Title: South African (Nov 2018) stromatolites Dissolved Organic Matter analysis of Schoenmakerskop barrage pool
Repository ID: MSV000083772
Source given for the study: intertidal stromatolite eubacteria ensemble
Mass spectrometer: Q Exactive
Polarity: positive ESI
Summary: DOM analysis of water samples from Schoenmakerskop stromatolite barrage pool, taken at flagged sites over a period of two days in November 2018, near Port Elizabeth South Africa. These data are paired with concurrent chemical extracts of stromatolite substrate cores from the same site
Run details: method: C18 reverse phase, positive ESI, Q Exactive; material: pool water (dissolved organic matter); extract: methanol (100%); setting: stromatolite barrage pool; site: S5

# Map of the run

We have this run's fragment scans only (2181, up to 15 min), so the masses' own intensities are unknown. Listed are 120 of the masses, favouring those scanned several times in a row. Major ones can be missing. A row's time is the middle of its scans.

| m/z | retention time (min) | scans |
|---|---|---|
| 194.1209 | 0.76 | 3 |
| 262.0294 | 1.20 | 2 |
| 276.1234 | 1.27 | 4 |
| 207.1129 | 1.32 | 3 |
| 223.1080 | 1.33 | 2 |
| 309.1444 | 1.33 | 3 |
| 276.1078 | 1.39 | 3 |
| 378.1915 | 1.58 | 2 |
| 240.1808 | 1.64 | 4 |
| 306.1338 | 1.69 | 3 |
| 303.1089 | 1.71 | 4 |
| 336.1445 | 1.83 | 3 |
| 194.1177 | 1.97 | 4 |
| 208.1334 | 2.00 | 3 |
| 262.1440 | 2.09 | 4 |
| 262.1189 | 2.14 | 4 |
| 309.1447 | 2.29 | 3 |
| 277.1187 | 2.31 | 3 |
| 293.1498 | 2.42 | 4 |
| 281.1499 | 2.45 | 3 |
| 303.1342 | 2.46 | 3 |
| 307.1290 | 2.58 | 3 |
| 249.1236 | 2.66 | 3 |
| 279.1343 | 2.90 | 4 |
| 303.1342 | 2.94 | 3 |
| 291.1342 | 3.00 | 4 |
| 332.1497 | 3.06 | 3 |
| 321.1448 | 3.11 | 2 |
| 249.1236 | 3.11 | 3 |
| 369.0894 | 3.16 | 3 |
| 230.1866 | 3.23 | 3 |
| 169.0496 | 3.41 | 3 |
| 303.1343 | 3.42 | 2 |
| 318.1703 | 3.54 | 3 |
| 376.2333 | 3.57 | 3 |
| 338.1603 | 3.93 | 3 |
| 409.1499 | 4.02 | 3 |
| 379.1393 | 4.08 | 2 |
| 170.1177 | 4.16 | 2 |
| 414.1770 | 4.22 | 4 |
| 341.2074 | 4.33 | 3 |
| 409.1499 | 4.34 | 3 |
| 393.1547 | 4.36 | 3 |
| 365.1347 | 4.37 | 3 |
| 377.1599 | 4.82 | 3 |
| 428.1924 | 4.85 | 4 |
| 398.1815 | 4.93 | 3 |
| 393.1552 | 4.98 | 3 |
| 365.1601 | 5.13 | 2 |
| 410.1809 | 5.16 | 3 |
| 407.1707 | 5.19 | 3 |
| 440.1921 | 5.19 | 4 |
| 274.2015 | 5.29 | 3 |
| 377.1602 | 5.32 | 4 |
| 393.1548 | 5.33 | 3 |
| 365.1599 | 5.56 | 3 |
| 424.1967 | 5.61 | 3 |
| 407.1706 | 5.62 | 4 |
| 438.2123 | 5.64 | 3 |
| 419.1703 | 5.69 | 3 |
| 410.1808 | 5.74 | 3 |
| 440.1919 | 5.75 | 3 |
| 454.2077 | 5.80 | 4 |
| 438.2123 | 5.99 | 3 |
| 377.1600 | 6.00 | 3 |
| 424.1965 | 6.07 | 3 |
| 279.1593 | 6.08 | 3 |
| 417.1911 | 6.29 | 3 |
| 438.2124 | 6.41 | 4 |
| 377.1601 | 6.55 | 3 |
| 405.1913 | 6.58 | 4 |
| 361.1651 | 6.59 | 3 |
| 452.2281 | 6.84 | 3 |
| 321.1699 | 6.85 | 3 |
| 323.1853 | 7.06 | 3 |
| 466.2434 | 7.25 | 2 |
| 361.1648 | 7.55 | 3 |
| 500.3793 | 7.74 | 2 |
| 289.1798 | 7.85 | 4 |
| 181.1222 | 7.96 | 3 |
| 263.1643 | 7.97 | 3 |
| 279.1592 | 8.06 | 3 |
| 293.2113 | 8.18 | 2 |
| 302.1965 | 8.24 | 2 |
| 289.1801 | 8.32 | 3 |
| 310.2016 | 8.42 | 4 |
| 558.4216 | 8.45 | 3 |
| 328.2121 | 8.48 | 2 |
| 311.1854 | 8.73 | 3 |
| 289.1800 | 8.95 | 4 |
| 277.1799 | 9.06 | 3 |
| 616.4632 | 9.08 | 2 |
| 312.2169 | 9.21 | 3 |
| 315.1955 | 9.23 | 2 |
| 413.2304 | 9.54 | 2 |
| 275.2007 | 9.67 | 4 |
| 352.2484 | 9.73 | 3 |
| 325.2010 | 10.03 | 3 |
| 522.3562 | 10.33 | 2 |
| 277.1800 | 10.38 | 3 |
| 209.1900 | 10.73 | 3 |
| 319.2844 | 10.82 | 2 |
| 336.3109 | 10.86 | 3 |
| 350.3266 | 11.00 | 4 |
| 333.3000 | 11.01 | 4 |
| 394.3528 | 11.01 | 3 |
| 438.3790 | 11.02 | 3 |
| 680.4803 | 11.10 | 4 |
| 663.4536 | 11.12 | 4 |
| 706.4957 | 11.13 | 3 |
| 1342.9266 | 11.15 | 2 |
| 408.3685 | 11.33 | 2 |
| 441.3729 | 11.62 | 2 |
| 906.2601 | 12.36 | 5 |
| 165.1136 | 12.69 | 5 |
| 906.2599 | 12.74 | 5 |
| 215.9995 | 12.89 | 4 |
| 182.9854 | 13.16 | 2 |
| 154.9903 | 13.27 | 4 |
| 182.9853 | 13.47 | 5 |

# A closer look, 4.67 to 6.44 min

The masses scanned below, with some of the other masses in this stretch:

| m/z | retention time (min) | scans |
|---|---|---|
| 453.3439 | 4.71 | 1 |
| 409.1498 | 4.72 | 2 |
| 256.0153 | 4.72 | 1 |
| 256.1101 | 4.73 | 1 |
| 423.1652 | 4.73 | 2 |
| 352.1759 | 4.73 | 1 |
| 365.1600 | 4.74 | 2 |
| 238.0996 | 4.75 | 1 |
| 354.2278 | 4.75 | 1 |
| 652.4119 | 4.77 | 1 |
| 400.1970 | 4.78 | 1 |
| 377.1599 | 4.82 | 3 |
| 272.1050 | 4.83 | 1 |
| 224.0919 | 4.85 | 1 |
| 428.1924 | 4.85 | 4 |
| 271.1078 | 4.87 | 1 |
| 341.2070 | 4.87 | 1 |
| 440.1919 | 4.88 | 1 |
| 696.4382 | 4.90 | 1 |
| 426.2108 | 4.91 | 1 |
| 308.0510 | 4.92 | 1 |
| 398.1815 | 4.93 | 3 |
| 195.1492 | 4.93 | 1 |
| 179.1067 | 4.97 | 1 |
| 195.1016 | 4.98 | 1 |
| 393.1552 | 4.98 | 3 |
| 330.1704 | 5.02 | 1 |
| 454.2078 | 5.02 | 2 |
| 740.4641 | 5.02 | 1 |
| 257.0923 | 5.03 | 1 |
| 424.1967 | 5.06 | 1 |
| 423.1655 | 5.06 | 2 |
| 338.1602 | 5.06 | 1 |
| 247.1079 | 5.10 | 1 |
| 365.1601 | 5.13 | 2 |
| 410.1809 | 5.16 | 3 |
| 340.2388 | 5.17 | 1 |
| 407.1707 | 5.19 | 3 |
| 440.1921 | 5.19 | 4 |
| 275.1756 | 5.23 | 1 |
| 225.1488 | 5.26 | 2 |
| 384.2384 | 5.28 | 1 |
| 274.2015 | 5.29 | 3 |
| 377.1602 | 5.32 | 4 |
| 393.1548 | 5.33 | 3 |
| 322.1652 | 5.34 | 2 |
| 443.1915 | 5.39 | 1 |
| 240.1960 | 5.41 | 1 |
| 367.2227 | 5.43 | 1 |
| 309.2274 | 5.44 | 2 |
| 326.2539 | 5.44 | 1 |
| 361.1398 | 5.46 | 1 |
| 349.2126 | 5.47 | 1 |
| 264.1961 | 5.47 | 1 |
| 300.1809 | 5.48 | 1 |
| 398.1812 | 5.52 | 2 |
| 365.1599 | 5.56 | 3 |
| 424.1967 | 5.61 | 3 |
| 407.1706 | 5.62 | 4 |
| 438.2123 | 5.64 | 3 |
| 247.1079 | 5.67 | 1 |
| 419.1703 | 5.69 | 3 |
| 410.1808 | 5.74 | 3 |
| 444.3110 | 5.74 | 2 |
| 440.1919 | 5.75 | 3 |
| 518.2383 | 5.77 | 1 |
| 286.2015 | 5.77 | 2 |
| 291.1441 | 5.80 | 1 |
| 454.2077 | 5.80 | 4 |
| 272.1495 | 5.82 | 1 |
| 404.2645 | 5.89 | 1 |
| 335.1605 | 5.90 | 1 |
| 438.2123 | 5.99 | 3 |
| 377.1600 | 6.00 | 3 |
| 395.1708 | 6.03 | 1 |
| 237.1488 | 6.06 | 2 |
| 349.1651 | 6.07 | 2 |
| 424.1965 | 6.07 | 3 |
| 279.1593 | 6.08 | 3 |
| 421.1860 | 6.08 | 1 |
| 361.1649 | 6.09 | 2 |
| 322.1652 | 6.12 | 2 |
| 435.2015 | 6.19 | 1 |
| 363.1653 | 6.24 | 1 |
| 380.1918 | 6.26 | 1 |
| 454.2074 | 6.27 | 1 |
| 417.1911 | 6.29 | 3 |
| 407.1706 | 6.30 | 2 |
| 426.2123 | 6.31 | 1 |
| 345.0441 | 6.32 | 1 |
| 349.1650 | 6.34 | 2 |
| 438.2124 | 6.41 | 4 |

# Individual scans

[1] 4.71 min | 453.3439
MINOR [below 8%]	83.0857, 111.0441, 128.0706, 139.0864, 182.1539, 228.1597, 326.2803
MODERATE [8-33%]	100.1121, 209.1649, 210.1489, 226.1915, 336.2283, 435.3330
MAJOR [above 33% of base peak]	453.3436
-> Composition C24H45N4O4+; not identified further. Confidence 1.00.
Fragment ions: 453.3436: precursor; 435.3330: C24H43N4O3+ loss of H2O; 336.2283: C18H30N3O3+; 326.2803: C18H36N3O2+; 228.1597: C12H22NO3+; 226.1915: C12H24N3O+; 210.1489: C12H20NO2+; 209.1649: C12H21N2O+; 182.1539: C11H20NO+; 139.0864: C7H11N2O+; 128.0706: C6H10NO2+; 111.0441: C6H7O2+; 100.1121: C6H14N+; 83.0857: C6H11+

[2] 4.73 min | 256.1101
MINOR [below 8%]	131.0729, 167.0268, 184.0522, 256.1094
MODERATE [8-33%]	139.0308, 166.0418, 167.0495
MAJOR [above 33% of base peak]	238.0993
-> Radafaxine, CC1NC(C)(C)COC1(O)c1cccc(Cl)c1 or a close isomer (C13H18ClNO2, [M+H]+). Confidence 0.96.
Fragment ions: 256.1094: precursor; 238.0993: C13H17ClNO+ loss of H2O; 184.0522: C9H11ClNO+ loss of C4H8O; 167.0495: C9H10ClN+•; 166.0418: C9H9ClN+ loss of C4H10O2; 139.0308: C8H8Cl+
Chance of each structure for C13H18ClNO2 [M+H]+: Radafaxine, CC1NC(C)(C)COC1(O)c1cccc(Cl)c1, p=0.10; hydroxybupropion, CC(NC(C)(C)CO)C(=O)c1cccc(Cl)c1, p=0.03; not listed, p=0.87

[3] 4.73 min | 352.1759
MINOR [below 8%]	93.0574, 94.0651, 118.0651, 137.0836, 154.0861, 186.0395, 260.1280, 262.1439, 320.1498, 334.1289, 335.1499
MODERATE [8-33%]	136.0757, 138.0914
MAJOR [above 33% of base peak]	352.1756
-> Composition C18H26NO6+; not identified further. Confidence 1.00.
Fragment ions: 352.1756: precursor; 335.1499: C18H23O6+ loss of NH3; 320.1498: C17H22NO5+ loss of CH4O; 262.1439: C15H20NO3+ loss of C3H6O3; 260.1280: C15H18NO3+ loss of C3H8O3; 186.0395: C7H8NO5+; 154.0861: C8H12NO2+; 138.0914: C8H12NO+; 137.0836: C8H11NO+•; 136.0757: C8H10NO+; 118.0651: C8H8N+; 94.0651: C6H8N+; 93.0574: C6H7N+•

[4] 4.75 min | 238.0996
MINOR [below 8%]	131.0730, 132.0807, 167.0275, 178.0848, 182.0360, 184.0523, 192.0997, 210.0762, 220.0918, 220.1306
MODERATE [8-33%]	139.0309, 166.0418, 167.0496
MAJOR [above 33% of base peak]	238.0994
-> Elutes with scan 2, and together they fit one molecule, C13H18ClNO2, as [M+H]+ there and [M+H-H2O]+ here. The ion is then C13H17ClNO+.
Fragment ions: 238.0994: precursor; 184.0523: C9H11ClNO+ loss of C4H6; 182.0360: C9H9ClNO+ loss of C4H8; 167.0496: C9H10ClN+•; 166.0418: C9H9ClN+ loss of C4H8O; 139.0309: C8H8Cl+ loss of C5H9NO; 132.0807: C9H10N+; 131.0730: C9H9N+•

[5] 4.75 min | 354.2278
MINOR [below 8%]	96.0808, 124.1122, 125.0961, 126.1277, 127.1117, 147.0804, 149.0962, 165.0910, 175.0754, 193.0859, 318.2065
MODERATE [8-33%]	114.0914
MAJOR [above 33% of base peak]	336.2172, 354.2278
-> Ion C19H32NO5+, likely [M+H]+ of C19H31NO5; structure open. Confidence 0.96.
Fragment ions: 354.2278: precursor; 336.2172: C19H30NO4+ loss of H2O; 318.2065: C19H28NO3+ loss of 2 H2O; 193.0859: C11H13O3+; 175.0754: C11H11O2+; 165.0910: C10H13O2+; 149.0962: C10H13O+; 147.0804: C10H11O+; 127.1117: C8H15O+; 126.1277: C8H16N+; 125.0961: C8H13O+; 124.1122: C8H14N+; 114.0914: C6H12NO+; 96.0808: C6H10N+

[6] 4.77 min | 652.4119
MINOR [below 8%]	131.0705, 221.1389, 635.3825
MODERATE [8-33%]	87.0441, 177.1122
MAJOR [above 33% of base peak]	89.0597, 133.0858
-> C28H58O15, [M+NH4]+: HO-PEG14-OH or an isomer (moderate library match). O(CCO)CCOCCOCCOCCOCCOCCOCCOCCOCCOCCOCCOCCOCCO.
Fragment ions: 221.1389: C10H21O5+; 177.1122: C8H17O4+; 131.0705: C6H11O3+; 89.0597: C4H9O2+; 87.0441: C4H7O2+

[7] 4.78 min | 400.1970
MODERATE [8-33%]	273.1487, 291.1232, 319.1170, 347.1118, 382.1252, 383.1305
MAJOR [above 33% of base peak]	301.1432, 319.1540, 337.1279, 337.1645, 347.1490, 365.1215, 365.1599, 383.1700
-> Ion C19H30NO8+, likely [M+NH4]+ of C19H26O8; structure open. Confidence 0.96.
Fragment ions: 383.1700: C19H27O8+ loss of NH3; 365.1599: C19H25O7+ loss of H2O + NH3; 347.1490: C19H23O6+ loss of 2 H2O + NH3; 337.1645: C18H25O6+ loss of CH5NO2; 337.1279: C17H21O7+; 319.1540: C18H23O5+; 319.1170: C17H19O6+; 301.1432: C18H21O4+; 291.1232: C16H19O5+; 273.1487: C17H21O3+

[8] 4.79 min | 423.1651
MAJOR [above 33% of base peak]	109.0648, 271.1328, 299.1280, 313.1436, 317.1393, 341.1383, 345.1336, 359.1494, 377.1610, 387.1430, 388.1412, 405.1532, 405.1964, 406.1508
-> Ion C21H27O9+, likely [M+H]+ of C21H26O9; structure open. Confidence 0.96. Likely class: Prenol lipids.
Fragment ions: 405.1532: C21H25O8+ loss of H2O; 387.1430: C21H23O7+ loss of 2 H2O; 359.1494: C20H23O6+ loss of CH2O2 + H2O; 345.1336: C19H21O6+ loss of C2H6O3; 341.1383: C20H21O5+; 317.1393: C18H21O5+; 313.1436: C19H21O4+; 299.1280: C18H19O4+; 271.1328: C17H19O3+; 109.0648: C7H9O+

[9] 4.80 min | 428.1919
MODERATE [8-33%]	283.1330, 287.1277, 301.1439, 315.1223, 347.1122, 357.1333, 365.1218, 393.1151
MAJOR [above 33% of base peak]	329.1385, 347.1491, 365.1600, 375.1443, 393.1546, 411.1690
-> Ion C20H30NO9+, likely [M+NH4]+ of C20H26O9; structure open. Confidence 0.94.
Fragment ions: 393.1546: C20H25O8+ loss of H2O + NH3; 375.1443: C20H23O7+ loss of 2 H2O + NH3; 365.1600: C19H25O7+ loss of CH5NO2; 357.1333: C20H21O6+; 347.1491: C19H23O6+; 347.1122: C18H19O7+; 329.1385: C19H21O5+; 315.1223: C18H19O5+; 301.1439: C18H21O4+; 287.1277: C17H19O4+; 283.1330: C18H19O3+

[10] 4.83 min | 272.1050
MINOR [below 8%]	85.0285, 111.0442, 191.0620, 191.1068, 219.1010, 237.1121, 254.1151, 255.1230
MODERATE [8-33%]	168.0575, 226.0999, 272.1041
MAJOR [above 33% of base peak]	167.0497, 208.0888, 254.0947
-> Ion C13H19ClNO3+, likely [M+H]+ of C13H18ClNO3; structure open. Confidence 1.00. Likely class: Carboxylic acids and derivatives.
Fragment ions: 272.1041: precursor; 254.0947: C13H17ClNO2+ loss of H2O; 226.0999: C12H17ClNO+ loss of CH2O2; 208.0888: C12H15ClN+ loss of CH2O2 + H2O; 168.0575: C9H11ClN+; 167.0497: C9H10ClN+•; 85.0285: C4H5O2+
Chance of each structure for C13H18ClNO3 [M+H]+: CCC(NC(C)C(O)c1ccc(Cl)cc1)C(=O)O, p=0.47; CCC(NCC(O)c1ccc(Cl)c(C)c1)C(=O)O, p=0.03; not listed, p=0.50

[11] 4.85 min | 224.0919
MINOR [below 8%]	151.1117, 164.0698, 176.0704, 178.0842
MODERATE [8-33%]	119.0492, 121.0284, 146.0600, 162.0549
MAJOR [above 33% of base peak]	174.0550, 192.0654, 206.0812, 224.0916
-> Ion C11H14NO4+, likely [M+H]+ of C11H13NO4; structure open. Confidence 0.95.
Fragment ions: 224.0916: precursor; 206.0812: C11H12NO3+ loss of H2O; 192.0654: C10H10NO3+ loss of CH4O; 176.0704: C10H10NO2+ loss of CH4O2; 174.0550: C10H8NO2+; 162.0549: C9H8NO2+ loss of C2H6O2; 146.0600: C9H8NO+ loss of C2H6O3; 121.0284: C7H5O2+; 119.0492: C8H7O+
Chance of each structure for C11H13NO4 [M+H]+: COC(=O)C1=CNC2OCC3(O)C=CC1C23, p=0.23; COC(=O)C(CO)N=Cc1ccc(O)cc1, p=0.09; COC(=O)C(CO)N=Cc1ccccc1O, p=0.05; not listed, p=0.63

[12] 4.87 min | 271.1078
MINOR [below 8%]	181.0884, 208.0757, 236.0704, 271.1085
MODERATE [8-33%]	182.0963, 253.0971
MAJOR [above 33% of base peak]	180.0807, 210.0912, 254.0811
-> 10,11-Dihydro-10,11-dihydroxycarbamazepine, C15H14N2O3, [M+H]+, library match (level 2). SMILES c1cccc2c1C(O)C(O)c1ccccc1N2C(N)=O.
Fragment ions: 271.1085: precursor; 254.0811: C15H12NO3+ loss of NH3; 253.0971: C15H13N2O2+ loss of H2O; 236.0704: C15H10NO2+ loss of H2O + NH3; 210.0912: C14H12NO+ loss of CH3NO2; 208.0757: C14H10NO+ loss of CH5NO2; 182.0963: C13H12N+ loss of C2H3NO3; 180.0807: C13H10N+ loss of C2H5NO3

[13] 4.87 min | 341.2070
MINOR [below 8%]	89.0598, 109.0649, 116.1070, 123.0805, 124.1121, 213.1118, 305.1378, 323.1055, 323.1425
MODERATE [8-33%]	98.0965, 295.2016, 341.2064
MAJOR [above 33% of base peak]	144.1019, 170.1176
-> Perindoprilat, CCCC(NC(C)C(=O)N1C(C(=O)O)CC2CCCCC21)C(=O)O or a close isomer (C17H28N2O5, [M+H]+). Confidence 0.96.
Fragment ions: 341.2064: precursor; 295.2016: C16H27N2O3+ loss of CH2O2; 170.1176: C9H16NO2+; 144.1019: C7H14NO2+; 124.1121: C8H14N+; 116.1070: C6H14NO+; 98.0965: C6H12N+

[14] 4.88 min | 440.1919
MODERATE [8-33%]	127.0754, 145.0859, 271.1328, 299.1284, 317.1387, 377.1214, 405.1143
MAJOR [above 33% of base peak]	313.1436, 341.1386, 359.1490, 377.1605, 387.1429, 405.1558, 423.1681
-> Ion C21H30NO9+, likely [M+NH4]+ of C21H26O9; structure open. Confidence 0.95.
Fragment ions: 387.1429: C21H23O7+ loss of 2 H2O + NH3; 377.1605: C20H25O7+ loss of CH5NO2; 359.1490: C20H23O6+; 341.1386: C20H21O5+; 317.1387: C18H21O5+; 313.1436: C19H21O4+; 299.1284: C18H19O4+; 271.1328: C17H19O3+; 145.0859: C7H13O3+; 127.0754: C7H11O2+

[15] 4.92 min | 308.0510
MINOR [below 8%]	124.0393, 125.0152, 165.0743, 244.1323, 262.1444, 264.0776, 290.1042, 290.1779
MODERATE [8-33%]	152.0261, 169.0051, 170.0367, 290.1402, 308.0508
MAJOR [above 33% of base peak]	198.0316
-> [M+H]+ of C15H14ClNO2S. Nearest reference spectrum Clopidogrel carboxylic acid, O=C(O)C(c1ccccc1Cl)N1CCc2sccc2C1; the fit is partial, so an isomer is as likely.
Fragment ions: 308.0508: precursor; 198.0316: C9H9ClNO2+; 170.0367: C8H9ClNO+; 169.0051: C8H6ClO2+; 152.0261: C8H7ClN+; 125.0152: C7H6Cl+

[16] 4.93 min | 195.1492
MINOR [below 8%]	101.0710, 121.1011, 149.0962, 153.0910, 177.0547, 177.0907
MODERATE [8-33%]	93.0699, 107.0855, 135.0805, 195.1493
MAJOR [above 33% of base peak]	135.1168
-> Composition C11H19N2O+; not identified further. Confidence 1.00.
Fragment ions: 195.1493: precursor; 135.1168: C10H15+ loss of CH4N2O; 107.0855: C8H11+ loss of C3H8N2O; 93.0699: C7H9+

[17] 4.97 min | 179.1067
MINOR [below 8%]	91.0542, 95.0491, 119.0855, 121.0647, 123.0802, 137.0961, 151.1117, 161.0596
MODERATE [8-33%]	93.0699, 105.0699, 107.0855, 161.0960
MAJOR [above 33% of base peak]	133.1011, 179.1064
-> Composition C11H15O2+; not identified further. Confidence 1.00.
Fragment ions: 179.1064: precursor; 161.0960: C11H13O+ loss of H2O; 151.1117: C10H15O+ loss of CO; 137.0961: C9H13O+ loss of C2H2O; 121.0647: C8H9O+ loss of C3H6O; 119.0855: C9H11+ loss of C2H4O2; 107.0855: C8H11+ loss of C3H4O2; 105.0699: C8H9+ loss of C3H6O2; 95.0491: C6H7O+ loss of C5H8O; 93.0699: C7H9+ loss of C4H6O2; 91.0542: C7H7+ loss of C4H8O2

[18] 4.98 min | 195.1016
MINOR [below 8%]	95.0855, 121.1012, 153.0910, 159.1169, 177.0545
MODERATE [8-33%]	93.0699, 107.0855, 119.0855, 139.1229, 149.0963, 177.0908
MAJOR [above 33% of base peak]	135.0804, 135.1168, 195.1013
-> Composition C11H15O3+; not identified further. Confidence 0.99.
Fragment ions: 195.1013: precursor; 177.0908: C11H13O2+ loss of H2O; 153.0910: C9H13O2+ loss of C2H2O; 149.0963: C10H13O+ loss of CH2O2; 119.0855: C9H11+ loss of C2H4O3; 107.0855: C8H11+ loss of C3H4O3; 95.0855: C7H11+; 93.0699: C7H9+

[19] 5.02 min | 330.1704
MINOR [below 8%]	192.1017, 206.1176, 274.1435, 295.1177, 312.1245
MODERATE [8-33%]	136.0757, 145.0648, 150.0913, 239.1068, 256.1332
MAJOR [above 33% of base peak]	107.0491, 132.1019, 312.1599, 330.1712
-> Ion C19H24NO4+, likely [M+H]+ of C19H23NO4; structure open. Confidence 0.96.
Fragment ions: 330.1712: precursor; 312.1599: C19H22NO3+ loss of H2O; 274.1435: C16H20NO3+ loss of C3H4O; 256.1332: C16H18NO2+ loss of C3H6O2; 239.1068: C16H15O2+ loss of C3H9NO2; 206.1176: C12H16NO2+; 192.1017: C11H14NO2+; 150.0913: C9H12NO+; 145.0648: C10H9O+; 136.0757: C8H10NO+; 132.1019: C6H14NO2+; 107.0491: C7H7O+
Chance of each structure for C19H23NO4 [M+H]+: CCC(=O)NC(Cc1ccc(O)cc1)C(O)Cc1ccc(O)cc1 (in silico), p=0.10; not listed, p=0.90

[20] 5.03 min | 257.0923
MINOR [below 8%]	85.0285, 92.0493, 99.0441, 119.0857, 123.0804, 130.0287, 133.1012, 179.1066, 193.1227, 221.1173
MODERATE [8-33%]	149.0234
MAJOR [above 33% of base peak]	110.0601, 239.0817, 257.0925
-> Ion C14H13N2O3+, likely [M+H]+ of C14H12N2O3; structure open. Confidence 0.99.
Fragment ions: 257.0925: precursor; 239.0817: C14H11N2O2+ loss of H2O; 149.0234: C8H5O3+; 110.0601: C6H8NO+

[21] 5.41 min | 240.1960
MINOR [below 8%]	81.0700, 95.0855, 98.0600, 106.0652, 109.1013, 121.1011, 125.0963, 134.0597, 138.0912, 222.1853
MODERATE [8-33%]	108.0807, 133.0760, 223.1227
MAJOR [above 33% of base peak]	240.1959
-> Ion formula probably C14H26NO2+. The call may need more than this one scan. Confidence 0.57.
Fragment ions: 240.1959: precursor; 222.1853: C14H24NO+ loss of H2O; 138.0912: C8H12NO+; 125.0963: C8H13O+; 109.1013: C8H13+; 108.0807: C7H10N+; 106.0652: C7H8N+; 98.0600: C5H8NO+; 95.0855: C7H11+; 81.0700: C6H9+

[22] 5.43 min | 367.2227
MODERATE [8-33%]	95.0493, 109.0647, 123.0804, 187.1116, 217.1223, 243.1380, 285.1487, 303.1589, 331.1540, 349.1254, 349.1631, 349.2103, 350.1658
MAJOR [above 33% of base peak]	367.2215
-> Composition C19H31N2O5+; not identified further. A better scan would help confirm this. Confidence 0.97.
Fragment ions: 367.2215: precursor; 303.1589: C18H23O4+; 285.1487: C18H21O3+; 243.1380: C16H19O2+; 217.1223: C14H17O2+; 187.1116: C13H15O+; 109.0647: C7H9O+; 95.0493: C6H7O+

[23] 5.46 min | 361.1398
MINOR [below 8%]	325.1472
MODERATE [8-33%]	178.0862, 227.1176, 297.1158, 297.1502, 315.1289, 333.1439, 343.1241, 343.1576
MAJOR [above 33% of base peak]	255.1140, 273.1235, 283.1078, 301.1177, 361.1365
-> Neutral losses: CO to 333.1439, C2H4O2 to 301.1177.

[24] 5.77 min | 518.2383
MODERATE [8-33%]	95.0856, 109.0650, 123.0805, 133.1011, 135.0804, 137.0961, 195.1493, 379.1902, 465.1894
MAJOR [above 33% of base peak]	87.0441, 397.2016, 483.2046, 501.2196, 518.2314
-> Ion formula probably C27H36NO9+. Confidence 0.56.
Fragment ions: 465.1894: C27H29O7+ loss of 2 H2O + NH3; 397.2016: C24H29O5+; 379.1902: C24H27O4+; 137.0961: C9H13O+; 109.0650: C7H9O+; 95.0856: C7H11+; 87.0441: C4H7O2+

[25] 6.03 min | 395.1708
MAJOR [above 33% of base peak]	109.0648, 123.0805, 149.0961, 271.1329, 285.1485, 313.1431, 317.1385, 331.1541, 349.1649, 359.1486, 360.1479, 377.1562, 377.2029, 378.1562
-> Ion C20H27O8+, likely [M+H]+ of C20H26O8; structure open. Confidence 0.96.
Fragment ions: 359.1486: C20H23O6+ loss of 2 H2O; 349.1649: C19H25O6+ loss of CH2O2; 331.1541: C19H23O5+ loss of CH2O2 + H2O; 317.1385: C18H21O5+ loss of C2H6O3; 313.1431: C19H21O4+; 285.1485: C18H21O3+; 271.1329: C17H19O3+; 149.0961: C10H13O+; 109.0648: C7H9O+

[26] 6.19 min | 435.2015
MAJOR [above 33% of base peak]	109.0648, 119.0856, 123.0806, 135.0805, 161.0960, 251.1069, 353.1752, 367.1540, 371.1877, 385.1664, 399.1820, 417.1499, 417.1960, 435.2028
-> Ion formula probably C23H31O8+. Confidence 0.83.
Fragment ions: 435.2028: precursor; 367.1540: C22H23O5+; 353.1752: C22H25O4+; 161.0960: C11H13O+; 119.0856: C9H11+; 109.0648: C7H9O+

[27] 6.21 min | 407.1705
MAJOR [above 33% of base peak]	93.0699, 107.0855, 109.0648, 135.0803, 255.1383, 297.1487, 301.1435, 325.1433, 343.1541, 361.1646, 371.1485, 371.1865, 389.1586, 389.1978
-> Ion C21H27O8+, likely [M+H]+ of C21H26O8; structure open. Confidence 0.82.
Fragment ions: 389.1586: C21H25O7+ loss of H2O; 371.1485: C21H23O6+ loss of 2 H2O; 361.1646: C20H25O6+ loss of CH2O2; 343.1541: C20H23O5+ loss of CH2O2 + H2O; 325.1433: C20H21O4+; 301.1435: C18H21O4+; 297.1487: C19H21O3+; 255.1383: C17H19O2+; 109.0648: C7H9O+; 107.0855: C8H11+; 93.0699: C7H9+

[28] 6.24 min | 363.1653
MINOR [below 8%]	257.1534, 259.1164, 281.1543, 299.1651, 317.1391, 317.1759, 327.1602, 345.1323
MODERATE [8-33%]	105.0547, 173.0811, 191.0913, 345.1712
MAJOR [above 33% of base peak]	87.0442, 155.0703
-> [M+H]+ of C16H26O9; best candidate, uncertain: CC(O)CC(=O)OC(C)CC(=O)OC(C)CC(=O)OC(C)CC(=O)O. Confidence 0.50. Likely class: Carboxylic acids and derivatives.
Fragment ions: 191.0913: C8H15O5+; 173.0811: C8H13O4+; 155.0703: C8H11O3+; 105.0547: C4H9O3+; 87.0442: C4H7O2+
Chance of each structure for C16H26O9 [M+H]+: CC(O)CC(=O)OC(C)CC(=O)OC(C)CC(=O)OC(C)CC(=O)O, p=0.50; not listed, p=0.50

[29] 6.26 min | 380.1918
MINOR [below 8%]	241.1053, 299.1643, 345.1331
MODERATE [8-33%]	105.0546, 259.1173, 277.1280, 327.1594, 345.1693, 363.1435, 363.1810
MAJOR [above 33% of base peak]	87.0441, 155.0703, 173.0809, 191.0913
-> Comes out with scan 28, and together they fit one molecule, C16H26O9, as [M+H]+ there and [M+NH4]+ here. [M+NH4]+ of C16H26O9; best candidate, uncertain: CC(O)CC(=O)OC(C)CC(=O)OC(C)CC(=O)OC(C)CC(=O)O. Confidence 0.70.
Fragment ions: 277.1280: C12H21O7+; 259.1173: C12H19O6+; 191.0913: C8H15O5+; 173.0809: C8H13O4+; 155.0703: C8H11O3+; 105.0546: C4H9O3+; 87.0441: C4H7O2+
Chance of each structure for C16H26O9 [M+NH4]+: CC(O)CC(=O)OC(C)CC(=O)OC(C)CC(=O)OC(C)CC(=O)O, p=0.70; not listed, p=0.30

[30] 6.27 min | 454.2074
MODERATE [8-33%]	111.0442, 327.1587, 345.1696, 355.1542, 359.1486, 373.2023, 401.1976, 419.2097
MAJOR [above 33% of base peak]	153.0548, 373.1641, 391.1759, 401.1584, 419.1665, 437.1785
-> Ion C22H32NO9+, likely [M+NH4]+ of C22H28O9; structure open. Confidence 0.94.
Fragment ions: 401.1584: C22H25O7+ loss of 2 H2O + NH3; 391.1759: C21H27O7+ loss of CH5NO2; 373.1641: C21H25O6+; 359.1486: C20H23O6+; 355.1542: C21H23O5+; 345.1696: C20H25O5+; 327.1587: C20H23O4+; 153.0548: C8H9O3+; 111.0442: C6H7O2+

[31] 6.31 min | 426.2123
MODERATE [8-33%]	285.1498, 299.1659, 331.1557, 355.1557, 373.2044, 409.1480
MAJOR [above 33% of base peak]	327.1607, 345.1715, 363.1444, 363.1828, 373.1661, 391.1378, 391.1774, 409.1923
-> Composition C21H32NO8+; not identified further. A better scan would help confirm this.

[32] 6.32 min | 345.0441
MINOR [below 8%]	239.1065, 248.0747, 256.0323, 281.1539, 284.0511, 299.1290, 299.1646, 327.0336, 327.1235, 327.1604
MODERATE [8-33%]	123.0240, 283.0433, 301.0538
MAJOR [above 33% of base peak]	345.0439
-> Ion C17H11ClFN2O3+, likely [M+H]+ of C17H10ClFN2O3; structure open. Confidence 0.72.
Fragment ions: 345.0439: precursor; 327.0336: C17H9ClFN2O2+ loss of H2O; 301.0538: C16H11ClFN2O+ loss of CO2; 284.0511: C16H10ClFN2+•; 283.0433: C16H9ClFN2+ loss of CH2O3; 256.0323: C15H8ClFN+ loss of C2H3NO3; 248.0747: C16H9FN2+•; 123.0240: C7H4FO+
Chance of each structure for C17H10ClFN2O3 [M+H]+: O=C(c1ccccc1F)c1cc(Cl)ccc1-n1cncc1C(=O)O (in silico), p=0.06; O=C(c1ccccc1F)c1cc(Cl)ccc1-n1ccnc1C(=O)O (in silico), p=0.05; not listed, p=0.89

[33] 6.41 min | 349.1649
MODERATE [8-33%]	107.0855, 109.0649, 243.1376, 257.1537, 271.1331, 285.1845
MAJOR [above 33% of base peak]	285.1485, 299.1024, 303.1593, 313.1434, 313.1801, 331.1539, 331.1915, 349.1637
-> Ion C19H25O6+, likely [M+H]+ of C19H24O6; structure open. Confidence 0.85.
Fragment ions: 349.1637: precursor; 331.1539: C19H23O5+ loss of H2O; 313.1434: C19H21O4+ loss of 2 H2O; 303.1593: C18H23O4+ loss of CH2O2; 285.1485: C18H21O3+ loss of CH2O2 + H2O; 271.1331: C17H19O3+ loss of C2H6O3; 257.1537: C17H21O2+ loss of C2H4O4; 243.1376: C16H19O2+; 109.0649: C7H9O+; 107.0855: C8H11+

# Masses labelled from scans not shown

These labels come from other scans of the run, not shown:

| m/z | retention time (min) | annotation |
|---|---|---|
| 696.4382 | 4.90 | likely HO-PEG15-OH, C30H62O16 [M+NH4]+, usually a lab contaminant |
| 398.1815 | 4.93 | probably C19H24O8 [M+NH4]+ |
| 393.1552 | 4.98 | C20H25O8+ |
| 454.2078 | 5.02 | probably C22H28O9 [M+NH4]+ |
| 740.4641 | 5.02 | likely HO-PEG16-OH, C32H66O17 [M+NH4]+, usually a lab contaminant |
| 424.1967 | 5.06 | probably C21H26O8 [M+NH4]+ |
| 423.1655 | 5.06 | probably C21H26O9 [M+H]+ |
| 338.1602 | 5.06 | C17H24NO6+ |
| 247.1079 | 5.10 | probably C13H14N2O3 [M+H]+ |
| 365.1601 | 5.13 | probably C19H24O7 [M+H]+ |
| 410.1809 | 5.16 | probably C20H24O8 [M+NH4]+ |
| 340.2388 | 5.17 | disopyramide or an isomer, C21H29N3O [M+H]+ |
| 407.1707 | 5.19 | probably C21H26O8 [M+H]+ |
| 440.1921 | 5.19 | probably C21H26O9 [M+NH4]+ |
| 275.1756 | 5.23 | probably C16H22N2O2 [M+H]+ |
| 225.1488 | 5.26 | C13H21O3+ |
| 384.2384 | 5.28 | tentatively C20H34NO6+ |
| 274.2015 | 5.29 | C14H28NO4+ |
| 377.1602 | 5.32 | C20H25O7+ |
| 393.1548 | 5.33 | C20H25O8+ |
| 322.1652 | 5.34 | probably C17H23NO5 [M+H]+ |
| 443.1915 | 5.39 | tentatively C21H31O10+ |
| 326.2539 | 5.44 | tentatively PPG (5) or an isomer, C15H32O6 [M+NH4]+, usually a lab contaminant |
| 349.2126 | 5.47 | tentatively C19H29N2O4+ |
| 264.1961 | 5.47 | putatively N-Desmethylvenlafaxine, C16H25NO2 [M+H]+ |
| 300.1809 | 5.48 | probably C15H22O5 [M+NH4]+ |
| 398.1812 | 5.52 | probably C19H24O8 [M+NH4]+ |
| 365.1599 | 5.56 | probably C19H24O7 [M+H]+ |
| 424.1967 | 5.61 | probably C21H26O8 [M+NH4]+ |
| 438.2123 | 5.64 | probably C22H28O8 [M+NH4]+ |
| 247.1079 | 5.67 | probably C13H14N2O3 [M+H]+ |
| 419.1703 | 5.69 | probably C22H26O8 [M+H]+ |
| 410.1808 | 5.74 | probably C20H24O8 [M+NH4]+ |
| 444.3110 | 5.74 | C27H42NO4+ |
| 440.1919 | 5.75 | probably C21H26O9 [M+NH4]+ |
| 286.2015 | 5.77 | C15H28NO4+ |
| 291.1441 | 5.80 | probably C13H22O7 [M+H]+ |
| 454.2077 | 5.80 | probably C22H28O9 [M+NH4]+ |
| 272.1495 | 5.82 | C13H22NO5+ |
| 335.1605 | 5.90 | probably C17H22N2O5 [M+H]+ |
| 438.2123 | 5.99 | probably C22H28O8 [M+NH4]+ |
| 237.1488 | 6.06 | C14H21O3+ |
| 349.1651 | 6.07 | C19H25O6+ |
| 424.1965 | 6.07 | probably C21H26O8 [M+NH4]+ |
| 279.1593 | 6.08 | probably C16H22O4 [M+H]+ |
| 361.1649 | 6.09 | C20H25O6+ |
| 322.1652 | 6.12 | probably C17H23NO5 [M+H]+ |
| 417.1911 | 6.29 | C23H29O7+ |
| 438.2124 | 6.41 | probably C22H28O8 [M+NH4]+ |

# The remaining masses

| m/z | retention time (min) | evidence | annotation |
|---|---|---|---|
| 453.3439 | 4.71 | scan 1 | C24H45N4O4+ |
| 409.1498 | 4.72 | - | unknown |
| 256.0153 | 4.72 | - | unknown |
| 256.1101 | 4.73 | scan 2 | Radafaxine or an isomer, C13H18ClNO2 [M+H]+ |
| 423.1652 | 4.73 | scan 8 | probably C21H26O9 [M+H]+ |
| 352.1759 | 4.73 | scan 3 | C18H26NO6+ |
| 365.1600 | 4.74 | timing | probably [M+H-H2O]+ of the molecule that gives 400.1970 (C19H26O8) |
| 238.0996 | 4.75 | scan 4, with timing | probably [M+H-H2O]+ of the molecule that gives 256.1101 (Radafaxine or an isomer) |
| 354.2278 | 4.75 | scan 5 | probably C19H31NO5 [M+H]+ |
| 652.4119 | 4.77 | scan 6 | tentatively HO-PEG14-OH or an isomer, C28H58O15 [M+NH4]+, usually a lab contaminant |
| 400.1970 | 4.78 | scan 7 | probably C19H26O8 [M+NH4]+ |
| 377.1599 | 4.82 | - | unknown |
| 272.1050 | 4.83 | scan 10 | probably C13H18ClNO3 [M+H]+ |
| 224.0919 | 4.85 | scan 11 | probably C11H13NO4 [M+H]+ |
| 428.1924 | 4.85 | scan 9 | probably C20H26O9 [M+NH4]+ |
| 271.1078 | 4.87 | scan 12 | putatively 10,11-Dihydro-10,11-dihydroxycarbamazepine, C15H14N2O3 [M+H]+ |
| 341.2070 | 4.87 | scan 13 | Perindoprilat or an isomer, C17H28N2O5 [M+H]+ |
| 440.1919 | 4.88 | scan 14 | probably C21H26O9 [M+NH4]+ |
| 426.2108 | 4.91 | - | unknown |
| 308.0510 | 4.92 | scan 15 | tentatively Clopidogrel carboxylic acid or an isomer, C15H14ClNO2S [M+H]+ |
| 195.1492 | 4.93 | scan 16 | C11H19N2O+ |
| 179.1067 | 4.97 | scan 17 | C11H15O2+ |
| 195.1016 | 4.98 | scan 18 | C11H15O3+ |
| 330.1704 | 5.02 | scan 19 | probably C19H23NO4 [M+H]+ |
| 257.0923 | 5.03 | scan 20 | probably C14H12N2O3 [M+H]+ |
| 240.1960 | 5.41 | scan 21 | tentatively C14H26NO2+ |
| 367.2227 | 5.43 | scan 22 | probably C19H31N2O5+ |
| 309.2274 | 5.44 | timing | probably [M+H]+ of the molecule that gives 326.2539 (tentatively PPG (5) or an isomer), usually a lab contaminant |
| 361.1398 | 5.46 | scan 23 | unknown |
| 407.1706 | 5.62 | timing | probably [M+H]+ of the molecule that gives 424.1967 (C21H26O8) |
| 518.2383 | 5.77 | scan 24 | tentatively C27H36NO9+ |
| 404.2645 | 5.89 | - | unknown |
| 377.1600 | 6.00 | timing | probably [M+H-H2O]+ of the molecule that gives 395.1708 (C20H26O8) |
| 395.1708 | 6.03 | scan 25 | probably C20H26O8 [M+H]+ |
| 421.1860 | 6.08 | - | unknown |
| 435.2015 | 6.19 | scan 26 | tentatively C23H31O8+ |
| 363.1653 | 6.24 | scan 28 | tentatively CC(O)CC(=O)OC(C)CC(=O)OC(C)CC(=O)OC(C)CC(=O)O, C16H26O9 [M+H]+ |
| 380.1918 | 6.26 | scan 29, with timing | probably [M+NH4]+ of the molecule that gives 363.1653 (C16H26O9) |
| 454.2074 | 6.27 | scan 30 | probably C22H28O9 [M+NH4]+ |
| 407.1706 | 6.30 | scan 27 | probably C21H26O8 [M+H]+ |
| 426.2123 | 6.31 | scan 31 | probably C21H32NO8+ |
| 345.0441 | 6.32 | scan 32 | probably C17H10ClFN2O3 [M+H]+ |
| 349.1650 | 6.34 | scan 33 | probably C19H24O6 [M+H]+ |

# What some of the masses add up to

- At 4.73 min, 2 masses probably come from one molecule, Radafaxine or an isomer (C13H18ClNO2): 256.1101 [M+H]+ and 238.0996 [M+H-H2O]+.
- At 4.78 min, 2 masses probably come from one molecule, C19H26O8: 400.1970 [M+NH4]+ and 365.1600 [M+H-H2O]+.
- At 5.44 min, 2 masses probably come from one molecule, tentatively PPG (5) or an isomer (C15H32O6), usually a lab contaminant: 326.2539 [M+NH4]+ and 309.2274 [M+H]+.
- At 5.61 min, 2 masses probably come from one molecule, C21H26O8: 424.1967 [M+NH4]+ and 407.1706 [M+H]+.
- At 6.03 min, 2 masses probably come from one molecule, C20H26O8: 395.1708 [M+H]+ and 377.1600 [M+H-H2O]+.
- At 6.24 min, 2 masses probably come from one molecule, tentatively CC(O)CC(=O)OC(C)CC(=O)OC(C)CC(=O)OC(C)CC(=O)O (C16H26O9): 363.1653 [M+H]+ and 380.1918 [M+NH4]+.